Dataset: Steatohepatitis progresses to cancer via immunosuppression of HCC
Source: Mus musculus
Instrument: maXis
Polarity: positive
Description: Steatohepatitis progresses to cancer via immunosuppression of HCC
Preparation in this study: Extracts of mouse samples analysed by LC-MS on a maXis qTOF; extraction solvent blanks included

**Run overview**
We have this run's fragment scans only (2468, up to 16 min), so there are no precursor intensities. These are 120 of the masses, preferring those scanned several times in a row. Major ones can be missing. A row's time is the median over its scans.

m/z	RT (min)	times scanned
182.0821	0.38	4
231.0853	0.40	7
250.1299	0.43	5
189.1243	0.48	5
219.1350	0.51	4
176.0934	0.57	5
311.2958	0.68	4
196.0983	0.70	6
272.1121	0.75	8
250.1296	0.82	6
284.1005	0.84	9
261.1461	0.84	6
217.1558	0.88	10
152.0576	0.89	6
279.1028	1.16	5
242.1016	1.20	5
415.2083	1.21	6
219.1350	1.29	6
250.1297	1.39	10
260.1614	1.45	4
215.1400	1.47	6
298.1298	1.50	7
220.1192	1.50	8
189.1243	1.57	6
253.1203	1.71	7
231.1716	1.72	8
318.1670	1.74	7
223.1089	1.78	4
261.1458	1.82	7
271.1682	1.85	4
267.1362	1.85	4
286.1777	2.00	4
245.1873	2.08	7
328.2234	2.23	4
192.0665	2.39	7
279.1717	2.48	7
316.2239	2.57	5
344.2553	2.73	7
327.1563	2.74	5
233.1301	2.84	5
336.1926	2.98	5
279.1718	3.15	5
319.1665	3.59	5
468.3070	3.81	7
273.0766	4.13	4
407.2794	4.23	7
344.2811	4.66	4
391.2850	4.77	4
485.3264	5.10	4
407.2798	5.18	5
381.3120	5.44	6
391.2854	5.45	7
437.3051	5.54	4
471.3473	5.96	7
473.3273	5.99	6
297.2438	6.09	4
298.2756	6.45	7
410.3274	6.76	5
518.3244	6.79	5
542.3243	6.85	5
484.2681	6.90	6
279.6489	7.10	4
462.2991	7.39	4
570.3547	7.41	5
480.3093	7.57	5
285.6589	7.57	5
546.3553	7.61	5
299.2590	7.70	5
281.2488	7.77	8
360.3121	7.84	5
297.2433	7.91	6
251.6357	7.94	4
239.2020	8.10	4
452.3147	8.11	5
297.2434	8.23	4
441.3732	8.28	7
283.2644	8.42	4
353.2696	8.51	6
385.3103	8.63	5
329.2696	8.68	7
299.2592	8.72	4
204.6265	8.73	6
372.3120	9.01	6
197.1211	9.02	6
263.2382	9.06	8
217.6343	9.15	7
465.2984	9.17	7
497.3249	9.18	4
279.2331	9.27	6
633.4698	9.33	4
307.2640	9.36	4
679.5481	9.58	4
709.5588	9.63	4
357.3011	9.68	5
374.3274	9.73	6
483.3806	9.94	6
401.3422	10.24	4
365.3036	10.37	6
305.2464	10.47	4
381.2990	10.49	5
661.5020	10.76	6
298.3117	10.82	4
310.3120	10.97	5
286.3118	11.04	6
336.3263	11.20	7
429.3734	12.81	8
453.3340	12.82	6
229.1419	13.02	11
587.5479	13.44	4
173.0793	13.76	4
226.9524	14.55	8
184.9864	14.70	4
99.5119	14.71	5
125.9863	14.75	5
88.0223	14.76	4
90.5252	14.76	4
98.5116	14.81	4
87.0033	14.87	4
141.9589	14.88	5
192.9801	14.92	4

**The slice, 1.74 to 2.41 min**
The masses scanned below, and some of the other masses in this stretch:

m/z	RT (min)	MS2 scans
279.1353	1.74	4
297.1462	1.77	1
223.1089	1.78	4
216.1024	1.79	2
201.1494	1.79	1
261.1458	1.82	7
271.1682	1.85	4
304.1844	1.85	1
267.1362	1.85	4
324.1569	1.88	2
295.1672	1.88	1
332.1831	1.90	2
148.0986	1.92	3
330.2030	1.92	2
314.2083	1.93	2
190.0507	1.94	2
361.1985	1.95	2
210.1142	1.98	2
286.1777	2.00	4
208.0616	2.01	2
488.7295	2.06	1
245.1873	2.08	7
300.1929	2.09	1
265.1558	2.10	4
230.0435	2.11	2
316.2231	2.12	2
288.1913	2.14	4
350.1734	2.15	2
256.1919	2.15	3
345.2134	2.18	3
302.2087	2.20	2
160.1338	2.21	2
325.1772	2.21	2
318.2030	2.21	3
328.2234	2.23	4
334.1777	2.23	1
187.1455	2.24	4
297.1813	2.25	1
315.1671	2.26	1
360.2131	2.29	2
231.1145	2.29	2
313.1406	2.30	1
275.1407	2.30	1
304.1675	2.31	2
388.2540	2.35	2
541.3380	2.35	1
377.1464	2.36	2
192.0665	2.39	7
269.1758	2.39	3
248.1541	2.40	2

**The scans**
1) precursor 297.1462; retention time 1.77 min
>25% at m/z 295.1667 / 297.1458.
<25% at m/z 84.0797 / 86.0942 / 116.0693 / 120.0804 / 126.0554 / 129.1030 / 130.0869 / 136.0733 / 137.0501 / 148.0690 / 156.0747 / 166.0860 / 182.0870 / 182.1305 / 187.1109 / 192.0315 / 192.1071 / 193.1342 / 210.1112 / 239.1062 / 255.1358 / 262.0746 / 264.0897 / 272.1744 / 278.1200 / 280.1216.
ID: The ion is C14H21N2O5+. A better scan would help confirm this.

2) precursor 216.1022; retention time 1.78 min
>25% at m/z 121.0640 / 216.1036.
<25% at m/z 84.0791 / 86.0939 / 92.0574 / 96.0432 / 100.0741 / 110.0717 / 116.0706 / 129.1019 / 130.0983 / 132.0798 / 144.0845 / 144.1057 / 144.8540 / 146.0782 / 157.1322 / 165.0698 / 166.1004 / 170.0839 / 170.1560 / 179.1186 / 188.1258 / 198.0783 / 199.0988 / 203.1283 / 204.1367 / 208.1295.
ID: Likely formula C13H13NO2 ([M+H]+, ion C13H14NO2+).

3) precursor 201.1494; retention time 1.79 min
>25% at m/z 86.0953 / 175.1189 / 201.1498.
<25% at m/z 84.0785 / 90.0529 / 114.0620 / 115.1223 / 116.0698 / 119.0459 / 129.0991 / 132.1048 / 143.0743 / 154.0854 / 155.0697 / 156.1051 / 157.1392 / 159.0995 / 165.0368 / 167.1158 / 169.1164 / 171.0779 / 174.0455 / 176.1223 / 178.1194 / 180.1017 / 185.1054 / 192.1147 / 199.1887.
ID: Unassigned.

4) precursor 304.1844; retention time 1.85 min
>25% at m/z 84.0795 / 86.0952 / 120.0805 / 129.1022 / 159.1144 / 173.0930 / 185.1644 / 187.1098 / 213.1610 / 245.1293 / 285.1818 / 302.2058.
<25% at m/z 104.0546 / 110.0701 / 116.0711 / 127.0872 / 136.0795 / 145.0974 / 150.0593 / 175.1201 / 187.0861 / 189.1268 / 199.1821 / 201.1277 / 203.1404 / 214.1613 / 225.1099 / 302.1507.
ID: Small ions: 86.0952 C5H12N+, 84.0795 C5H10N+. Often a marker: 86.0952 (leucine or isoleucine immonium), 84.0795 (lysine or pipecolate immonium); isomers are possible.

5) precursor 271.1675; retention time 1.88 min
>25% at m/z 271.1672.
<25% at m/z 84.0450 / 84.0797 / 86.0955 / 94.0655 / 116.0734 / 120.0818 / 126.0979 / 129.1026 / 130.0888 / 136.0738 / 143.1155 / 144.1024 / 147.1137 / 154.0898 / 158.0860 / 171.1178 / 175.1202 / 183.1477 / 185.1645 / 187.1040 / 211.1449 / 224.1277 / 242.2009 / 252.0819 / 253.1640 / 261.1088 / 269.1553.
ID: Losses from the precursor: C2H4O2 to 211.1449. Small ions: 120.0818 C8H10N+, 94.0655 C6H8N+, 86.0955 C5H12N+, 84.0797 C5H10N+, 84.0450 C4H6NO+. Often a marker: 120.0818 (phenylalanine immonium), 86.0955 (leucine or isoleucine immonium), 84.0797 (lysine or pipecolate immonium); isomers are possible.

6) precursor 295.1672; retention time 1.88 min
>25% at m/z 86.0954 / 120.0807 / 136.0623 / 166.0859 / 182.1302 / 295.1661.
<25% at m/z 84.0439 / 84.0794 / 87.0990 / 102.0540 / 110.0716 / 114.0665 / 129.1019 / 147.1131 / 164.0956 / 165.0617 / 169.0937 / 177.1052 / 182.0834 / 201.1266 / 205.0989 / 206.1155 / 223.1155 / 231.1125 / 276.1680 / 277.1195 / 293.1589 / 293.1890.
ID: [M+H]+ of C15H22N2O4; probably H-Leu-Tyr-OH, CC(C)CC(N)C(=O)NC(Cc1ccc(O)cc1)C(=O)O or a near isomer. Class: Carboxylic acids and derivatives.
Ranked candidates for C15H22N2O4 [M+H]+:
0.20 H-Leu-Tyr-OH, CC(C)CC(N)C(=O)NC(Cc1ccc(O)cc1)C(=O)O
0.10 Ile-Tyr, CCC(C)C(N)C(=O)NC(Cc1ccc(O)cc1)C(=O)O
0.70 not listed
Assigned peaks:
84.0439 C4H6NO+
86.0954 C5H12N+
102.0540 C4H8NO2+
120.0807 C8H10N+
129.1019 C6H13N2O+
147.1131 C6H15N2O2+
166.0859 C9H12NO2+
201.1266 C14H17O+
205.0989 C11H13N2O2+
231.1125 C13H15N2O2+
295.1661 C15H23N2O4+ precursor

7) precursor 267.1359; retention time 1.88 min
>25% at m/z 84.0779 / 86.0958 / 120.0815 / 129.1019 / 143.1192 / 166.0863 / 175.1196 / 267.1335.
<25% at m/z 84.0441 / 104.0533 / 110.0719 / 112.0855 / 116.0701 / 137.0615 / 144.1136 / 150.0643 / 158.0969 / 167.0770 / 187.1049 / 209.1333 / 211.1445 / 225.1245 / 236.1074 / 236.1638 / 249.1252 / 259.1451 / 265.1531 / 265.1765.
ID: Likely formula C13H18N2O4 ([M+H]+, ion C13H19N2O4+). A better scan would help confirm this.
Ranked candidates for C13H18N2O4 [M+H]+:
0.20 H-Thr-Phe-OH, CC(O)C(N)C(=O)NC(Cc1ccccc1)C(=O)O
0.80 not listed
Assigned peaks:
84.0441 C4H6NO+
86.0958 C5H12N+
116.0701 C5H10NO2+
120.0815 C8H10N+
129.1019 C6H13N2O+
143.1192 C7H15N2O+
158.0969 C11H12N+
166.0863 C9H12NO2+
211.1445 C11H19N2O2+
225.1245 C11H17N2O3+
249.1252 C13H17N2O3+
267.1335 C13H19N2O4+ precursor

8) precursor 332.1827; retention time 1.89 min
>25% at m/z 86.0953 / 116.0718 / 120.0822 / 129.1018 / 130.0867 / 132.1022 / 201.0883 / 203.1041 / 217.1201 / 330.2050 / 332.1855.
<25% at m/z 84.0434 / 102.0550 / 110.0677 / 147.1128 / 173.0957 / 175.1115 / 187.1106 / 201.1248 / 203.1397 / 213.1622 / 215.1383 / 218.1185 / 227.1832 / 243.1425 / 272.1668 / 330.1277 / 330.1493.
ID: Losses from the precursor: C5H7NO3 to 203.1397, C8H13NO5 to 129.1018. Small ions: 116.0718 C5H10NO2+, 102.0550 C4H8NO2+, 86.0953 C5H12N+. Often a marker: 86.0953 (leucine or isoleucine immonium); isomers are possible.

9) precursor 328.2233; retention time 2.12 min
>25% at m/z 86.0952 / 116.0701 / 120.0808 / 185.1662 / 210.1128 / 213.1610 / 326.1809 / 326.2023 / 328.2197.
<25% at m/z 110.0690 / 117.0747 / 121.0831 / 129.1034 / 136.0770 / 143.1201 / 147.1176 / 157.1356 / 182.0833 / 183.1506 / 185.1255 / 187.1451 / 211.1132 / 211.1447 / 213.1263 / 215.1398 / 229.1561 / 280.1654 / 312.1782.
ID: Likely formula C16H29N3O4 ([M+H]+, ion C16H30N3O4+). Class: Carboxylic acids and derivatives.
Ranked candidates for C16H29N3O4 [M+H]+:
0.07 Leu-Val-Pro, CC(C)CC(N)C(=O)NC(C(=O)N1CCCC1C(=O)O)C(C)C
0.05 Val-Leu-Pro, CC(C)CC(NC(=O)C(N)C(C)C)C(=O)N1CCCC1C(=O)O
0.04 Ile-Val-Pro, CCC(C)C(N)C(=O)NC(C(=O)N1CCCC1C(=O)O)C(C)C
0.84 not listed
Assigned peaks:
86.0952 C5H12N+
116.0701 C5H10NO2+
120.0808 C8H10N+
129.1034 C6H13N2O+
136.0770 C8H10NO+
147.1176 C11H15+
183.1506 C10H19N2O+
185.1662 C10H21N2O+
187.1451 C9H19N2O2+
210.1128 C11H16NO3+
211.1447 C11H19N2O2+
213.1610 C11H21N2O2+
215.1398 C10H19N2O3+
229.1561 C11H21N2O3+
280.1654 C14H22N3O3+
328.2197 C16H30N3O4+ precursor

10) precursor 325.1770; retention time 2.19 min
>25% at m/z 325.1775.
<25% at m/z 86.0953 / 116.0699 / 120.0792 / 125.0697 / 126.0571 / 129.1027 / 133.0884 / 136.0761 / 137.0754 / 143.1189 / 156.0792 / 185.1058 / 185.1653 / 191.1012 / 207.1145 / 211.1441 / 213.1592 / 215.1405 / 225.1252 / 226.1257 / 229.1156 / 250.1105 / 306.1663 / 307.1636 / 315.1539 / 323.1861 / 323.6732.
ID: Candidate ion formulas, none certain: C16H25N2O5+, score 0.72. If right, neutral C16H24N2O5, [M+H]+. Under C16H25N2O5+: peaks explained: 307.1636 C16H23N2O4+, 225.1252 C11H17N2O3+, 215.1405 C10H19N2O3+, 213.1592 C11H21N2O2+, 211.1441 C11H19N2O2+, 207.1145 C11H15N2O2+, 191.1012 C7H15N2O4+, 185.1653 C10H21N2O+, 143.1189 C7H15N2O+, 136.0761 C8H10NO+, 129.1027 C6H13N2O+, 125.0697 C6H9N2O+, 116.0699 C5H10NO2+, 86.0953 C5H12N+.

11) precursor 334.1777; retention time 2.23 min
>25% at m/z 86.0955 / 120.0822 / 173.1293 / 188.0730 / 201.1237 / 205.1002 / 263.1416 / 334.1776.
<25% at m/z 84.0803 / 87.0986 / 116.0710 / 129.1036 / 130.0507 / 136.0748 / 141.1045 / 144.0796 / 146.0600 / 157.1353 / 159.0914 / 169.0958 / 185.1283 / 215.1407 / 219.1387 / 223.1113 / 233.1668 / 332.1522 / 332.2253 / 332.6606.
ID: Likely formula C17H23N3O4 ([M+H]+, ion C17H24N3O4+). A better scan would help confirm this.
Assigned peaks:
84.0803 C5H10N+
86.0955 C5H12N+
116.0710 C5H10NO2+
120.0822 C8H10N+
129.1036 C6H13N2O+
130.0507 C5H8NO3+
136.0748 C8H10NO+
144.0796 C10H10N+
146.0600 C9H8NO+
159.0914 C10H11N2+
173.1293 C8H17N2O2+
185.1283 C9H17N2O2+
201.1237 C9H17N2O3+
205.1002 C16H13+
215.1407 C10H19N2O3+
219.1387 C14H19O2+
223.1113 C16H15O+
233.1668 C14H21N2O+
334.1776 C17H24N3O4+ precursor

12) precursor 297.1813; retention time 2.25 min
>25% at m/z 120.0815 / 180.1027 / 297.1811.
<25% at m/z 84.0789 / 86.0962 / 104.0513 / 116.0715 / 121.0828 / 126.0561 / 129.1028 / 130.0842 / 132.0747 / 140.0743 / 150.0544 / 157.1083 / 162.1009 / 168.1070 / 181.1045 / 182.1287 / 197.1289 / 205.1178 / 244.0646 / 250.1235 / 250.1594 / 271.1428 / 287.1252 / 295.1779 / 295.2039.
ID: Likely formula C15H24N2O4 ([M+H]+, ion C15H25N2O4+).
Ranked candidates for C15H21NO4 [M+NH4]+:
0.15 COC(=O)C(Cc1ccccc1)NC(=O)OC(C)(C)C
0.85 not listed
Assigned peaks:
86.0962 C5H12N+
116.0715 C5H10NO2+
120.0815 C8H10N+
126.0561 C6H8NO2+
129.1028 C6H13N2O+
150.0544 C8H8NO2+
180.1027 C10H14NO2+
197.1289 C10H17N2O2+
205.1178 C8H17N2O4+

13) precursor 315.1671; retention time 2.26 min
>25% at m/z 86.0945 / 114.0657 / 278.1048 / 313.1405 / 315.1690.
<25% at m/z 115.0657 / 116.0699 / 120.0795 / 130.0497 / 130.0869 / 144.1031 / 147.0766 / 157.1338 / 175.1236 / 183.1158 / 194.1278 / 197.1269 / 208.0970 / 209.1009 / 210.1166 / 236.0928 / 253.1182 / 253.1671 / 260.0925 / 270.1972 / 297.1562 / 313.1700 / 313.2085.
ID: Losses from the precursor: H2O to 297.1562. Small ions: 144.1031 C7H14NO2+, 130.0497 C5H8NO3+, 116.0699 C5H10NO2+.

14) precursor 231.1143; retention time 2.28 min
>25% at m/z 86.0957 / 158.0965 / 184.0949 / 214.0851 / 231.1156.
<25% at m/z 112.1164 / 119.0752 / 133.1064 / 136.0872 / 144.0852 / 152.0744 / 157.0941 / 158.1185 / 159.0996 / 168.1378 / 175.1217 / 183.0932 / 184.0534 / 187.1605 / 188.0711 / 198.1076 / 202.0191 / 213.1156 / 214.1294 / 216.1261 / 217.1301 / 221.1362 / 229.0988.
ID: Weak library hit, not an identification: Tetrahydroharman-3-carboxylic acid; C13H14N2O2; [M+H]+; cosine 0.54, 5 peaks. Candidate ion formulas, none certain: C13H15N2O2+, score 0.91. If right, neutral C13H14N2O2, [M+H]+. Under C13H15N2O2+: assigned product ions: 214.0851 C13H12NO2+, 188.0711 C11H10NO2+, 183.0932 C12H11N2+, 175.1217 C11H15N2+, 158.0965 C11H12N+.

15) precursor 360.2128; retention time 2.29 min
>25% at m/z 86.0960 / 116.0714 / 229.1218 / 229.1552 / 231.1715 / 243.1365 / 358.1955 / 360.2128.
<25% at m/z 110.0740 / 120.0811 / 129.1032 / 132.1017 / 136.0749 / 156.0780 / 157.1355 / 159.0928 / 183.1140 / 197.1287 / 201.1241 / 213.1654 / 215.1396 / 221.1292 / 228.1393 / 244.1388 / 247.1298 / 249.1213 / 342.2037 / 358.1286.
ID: Ion formula probably C16H30N3O6+.
Ranked candidates for C16H29N3O6 [M+H]+:
0.10 Leu-Glu-Val, CC(C)CC(N)C(=O)NC(CCC(=O)O)C(=O)NC(C(=O)O)C(C)C
0.06 Ile-Glu-Val, CCC(C)C(N)C(=O)NC(CCC(=O)O)C(=O)NC(C(=O)O)C(C)C
0.06 Leu-Asp-Leu, CC(C)CC(N)C(=O)NC(CC(=O)O)C(=O)NC(CC(C)C)C(=O)O
0.03 Glu-Ile-Val, CCC(C)C(NC(=O)C(N)CCC(=O)O)C(=O)NC(C(=O)O)C(C)C
0.75 not listed
Assigned peaks:
86.0960 C5H12N+
116.0714 C5H10NO2+
120.0811 C8H10N+
129.1032 C6H13N2O+
132.1017 C6H14NO2+
136.0749 C8H10NO+
159.0928 C10H11N2+
183.1140 C9H15N2O2+
197.1287 C10H17N2O2+
201.1241 C9H17N2O3+
215.1396 C10H19N2O3+
228.1393 C15H18NO+
229.1218 C15H17O2+
229.1552 C11H21N2O3+
231.1715 C11H23N2O3+
247.1298 C10H19N2O5+
342.2037 C16H28N3O5+
360.2128 C16H30N3O6+ precursor

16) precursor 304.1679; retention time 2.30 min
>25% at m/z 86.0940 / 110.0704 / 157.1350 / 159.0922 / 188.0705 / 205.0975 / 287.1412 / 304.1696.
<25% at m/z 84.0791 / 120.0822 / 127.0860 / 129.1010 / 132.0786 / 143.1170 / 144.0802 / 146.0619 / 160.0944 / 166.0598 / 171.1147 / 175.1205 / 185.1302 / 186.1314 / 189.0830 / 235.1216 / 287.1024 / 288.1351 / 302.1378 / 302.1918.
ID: Losses from the precursor: NH3 to 287.1412. Small ions: 157.1350 C8H17N2O+.

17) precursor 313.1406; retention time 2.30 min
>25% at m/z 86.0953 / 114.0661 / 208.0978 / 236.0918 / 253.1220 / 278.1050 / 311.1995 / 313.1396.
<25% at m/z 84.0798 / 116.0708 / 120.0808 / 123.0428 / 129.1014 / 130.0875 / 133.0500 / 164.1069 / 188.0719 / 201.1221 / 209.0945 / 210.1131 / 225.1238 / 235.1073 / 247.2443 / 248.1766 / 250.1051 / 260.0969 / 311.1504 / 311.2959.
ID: Ion formula probably C14H21N2O6+. A better scan would help confirm this.

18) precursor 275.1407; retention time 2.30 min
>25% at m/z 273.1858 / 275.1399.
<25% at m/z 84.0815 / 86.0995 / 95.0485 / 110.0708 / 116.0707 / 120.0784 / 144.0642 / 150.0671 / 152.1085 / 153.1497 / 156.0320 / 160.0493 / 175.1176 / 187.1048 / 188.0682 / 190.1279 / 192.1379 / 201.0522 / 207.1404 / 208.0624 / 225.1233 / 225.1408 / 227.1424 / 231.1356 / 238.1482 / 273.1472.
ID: Ion formula probably C15H19N2O3+. A better scan would help confirm this.

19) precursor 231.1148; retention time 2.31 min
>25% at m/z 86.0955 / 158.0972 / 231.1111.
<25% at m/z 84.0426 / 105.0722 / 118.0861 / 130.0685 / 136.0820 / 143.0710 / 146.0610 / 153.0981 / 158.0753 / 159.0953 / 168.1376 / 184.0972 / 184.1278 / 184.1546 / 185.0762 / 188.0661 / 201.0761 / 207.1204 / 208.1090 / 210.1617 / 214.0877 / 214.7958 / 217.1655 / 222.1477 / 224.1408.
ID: The ion is C13H15N2O2+. A better scan would help confirm this.

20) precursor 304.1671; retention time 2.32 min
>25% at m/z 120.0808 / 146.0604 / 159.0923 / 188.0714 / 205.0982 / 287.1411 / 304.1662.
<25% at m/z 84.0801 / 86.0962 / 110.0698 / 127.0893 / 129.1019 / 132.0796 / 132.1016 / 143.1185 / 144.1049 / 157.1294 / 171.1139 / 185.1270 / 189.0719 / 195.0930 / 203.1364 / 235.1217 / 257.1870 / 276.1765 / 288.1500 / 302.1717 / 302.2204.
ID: [M+H]+ of C16H21N3O3; a weak lead is Val-trp, CC(C)C(N)C(=O)NC(Cc1c[nH]c2ccccc12)C(=O)O or something close to it.
Ranked candidates for C16H21N3O3 [M+H]+:
0.36 Val-trp, CC(C)C(N)C(=O)NC(Cc1c[nH]c2ccccc12)C(=O)O
0.05 2-(2-aminopentanoylamino)-3-(1H-indol-3-yl)propanoic acid, CCCC(N)C(=O)NC(Cc1c[nH]c2ccccc12)C(=O)O
0.59 not listed
Assigned peaks:
84.0801 C5H10N+
86.0962 C5H12N+
120.0808 C8H10N+
129.1019 C6H13N2O+
132.0796 C9H10N+
132.1016 C6H14NO2+
143.1185 C7H15N2O+
146.0604 C9H8NO+
159.0923 C10H11N2+
171.1139 C8H15N2O2+
188.0714 C11H10NO2+
195.0930 C13H11N2+
205.0982 C11H13N2O2+
287.1411 C16H19N2O3+
304.1662 C16H22N3O3+ precursor

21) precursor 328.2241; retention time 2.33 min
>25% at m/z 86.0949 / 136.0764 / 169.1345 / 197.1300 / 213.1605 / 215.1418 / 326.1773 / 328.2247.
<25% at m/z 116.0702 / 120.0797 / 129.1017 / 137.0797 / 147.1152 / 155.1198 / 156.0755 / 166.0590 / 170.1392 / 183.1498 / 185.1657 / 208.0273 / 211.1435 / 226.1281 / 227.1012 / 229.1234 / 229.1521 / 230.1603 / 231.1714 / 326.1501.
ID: Ion formula probably C16H30N3O4+.
Assigned peaks:
116.0702 C5H10NO2+
120.0797 C8H10N+
129.1017 C6H13N2O+
136.0764 C8H10NO+
169.1345 C9H17N2O+
183.1498 C10H19N2O+
185.1657 C10H21N2O+
197.1300 C10H17N2O2+
211.1435 C11H19N2O2+
213.1605 C11H21N2O2+
227.1012 C10H15N2O4+
231.1714 C11H23N2O3+
328.2247 C16H30N3O4+ precursor

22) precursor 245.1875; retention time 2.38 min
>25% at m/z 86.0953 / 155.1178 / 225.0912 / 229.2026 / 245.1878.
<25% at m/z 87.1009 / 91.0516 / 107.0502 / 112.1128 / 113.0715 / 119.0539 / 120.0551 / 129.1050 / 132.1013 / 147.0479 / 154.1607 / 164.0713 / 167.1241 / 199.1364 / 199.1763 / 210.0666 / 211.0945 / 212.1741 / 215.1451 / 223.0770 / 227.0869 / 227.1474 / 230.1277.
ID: Likely formula C12H24N2O3 ([M+H]+, ion C12H25N2O3+).

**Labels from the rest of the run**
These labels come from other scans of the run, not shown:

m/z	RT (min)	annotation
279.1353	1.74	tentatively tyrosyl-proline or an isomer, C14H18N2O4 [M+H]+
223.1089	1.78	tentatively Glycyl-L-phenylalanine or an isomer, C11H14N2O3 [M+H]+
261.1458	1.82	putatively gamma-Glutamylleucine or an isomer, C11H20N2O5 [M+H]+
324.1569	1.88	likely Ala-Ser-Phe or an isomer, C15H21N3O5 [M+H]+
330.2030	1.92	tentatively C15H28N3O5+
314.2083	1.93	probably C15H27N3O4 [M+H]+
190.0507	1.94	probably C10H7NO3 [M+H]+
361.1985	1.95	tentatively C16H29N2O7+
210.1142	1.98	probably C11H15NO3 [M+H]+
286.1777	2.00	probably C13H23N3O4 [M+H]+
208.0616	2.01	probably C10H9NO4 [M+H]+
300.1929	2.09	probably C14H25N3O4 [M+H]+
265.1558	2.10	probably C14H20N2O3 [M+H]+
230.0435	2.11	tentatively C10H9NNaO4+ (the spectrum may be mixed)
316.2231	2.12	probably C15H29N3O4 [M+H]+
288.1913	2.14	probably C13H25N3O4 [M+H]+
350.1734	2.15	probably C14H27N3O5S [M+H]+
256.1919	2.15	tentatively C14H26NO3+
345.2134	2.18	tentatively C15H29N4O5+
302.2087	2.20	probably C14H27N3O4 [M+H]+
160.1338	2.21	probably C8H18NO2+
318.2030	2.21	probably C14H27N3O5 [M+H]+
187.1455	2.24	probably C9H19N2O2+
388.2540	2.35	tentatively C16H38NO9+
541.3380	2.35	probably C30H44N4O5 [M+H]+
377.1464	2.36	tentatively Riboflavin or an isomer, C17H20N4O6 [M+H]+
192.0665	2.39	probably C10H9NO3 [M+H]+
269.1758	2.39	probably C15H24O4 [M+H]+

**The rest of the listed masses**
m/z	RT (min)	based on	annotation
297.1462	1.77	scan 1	probably C14H21N2O5+
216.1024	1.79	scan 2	probably C13H13NO2 [M+H]+
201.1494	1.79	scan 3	unlabelled
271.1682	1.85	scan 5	unlabelled
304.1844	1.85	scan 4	unlabelled
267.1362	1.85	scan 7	probably C13H18N2O4 [M+H]+
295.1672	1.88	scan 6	likely H-Leu-Tyr-OH or an isomer, C15H22N2O4 [M+H]+
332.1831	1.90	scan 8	unlabelled
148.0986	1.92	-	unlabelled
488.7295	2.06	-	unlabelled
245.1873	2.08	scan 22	probably C12H24N2O3 [M+H]+
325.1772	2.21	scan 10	unlabelled
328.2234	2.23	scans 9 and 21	probably C16H29N3O4 [M+H]+
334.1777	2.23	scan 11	probably C17H23N3O4 [M+H]+
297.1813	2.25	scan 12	probably C15H24N2O4 [M+H]+
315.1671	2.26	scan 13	unlabelled
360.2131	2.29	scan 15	tentatively C16H30N3O6+
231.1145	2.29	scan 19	probably C13H15N2O2+
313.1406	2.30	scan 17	tentatively C14H21N2O6+
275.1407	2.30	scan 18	tentatively C15H19N2O3+
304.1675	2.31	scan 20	tentatively Val-trp or an isomer, C16H21N3O3 [M+H]+
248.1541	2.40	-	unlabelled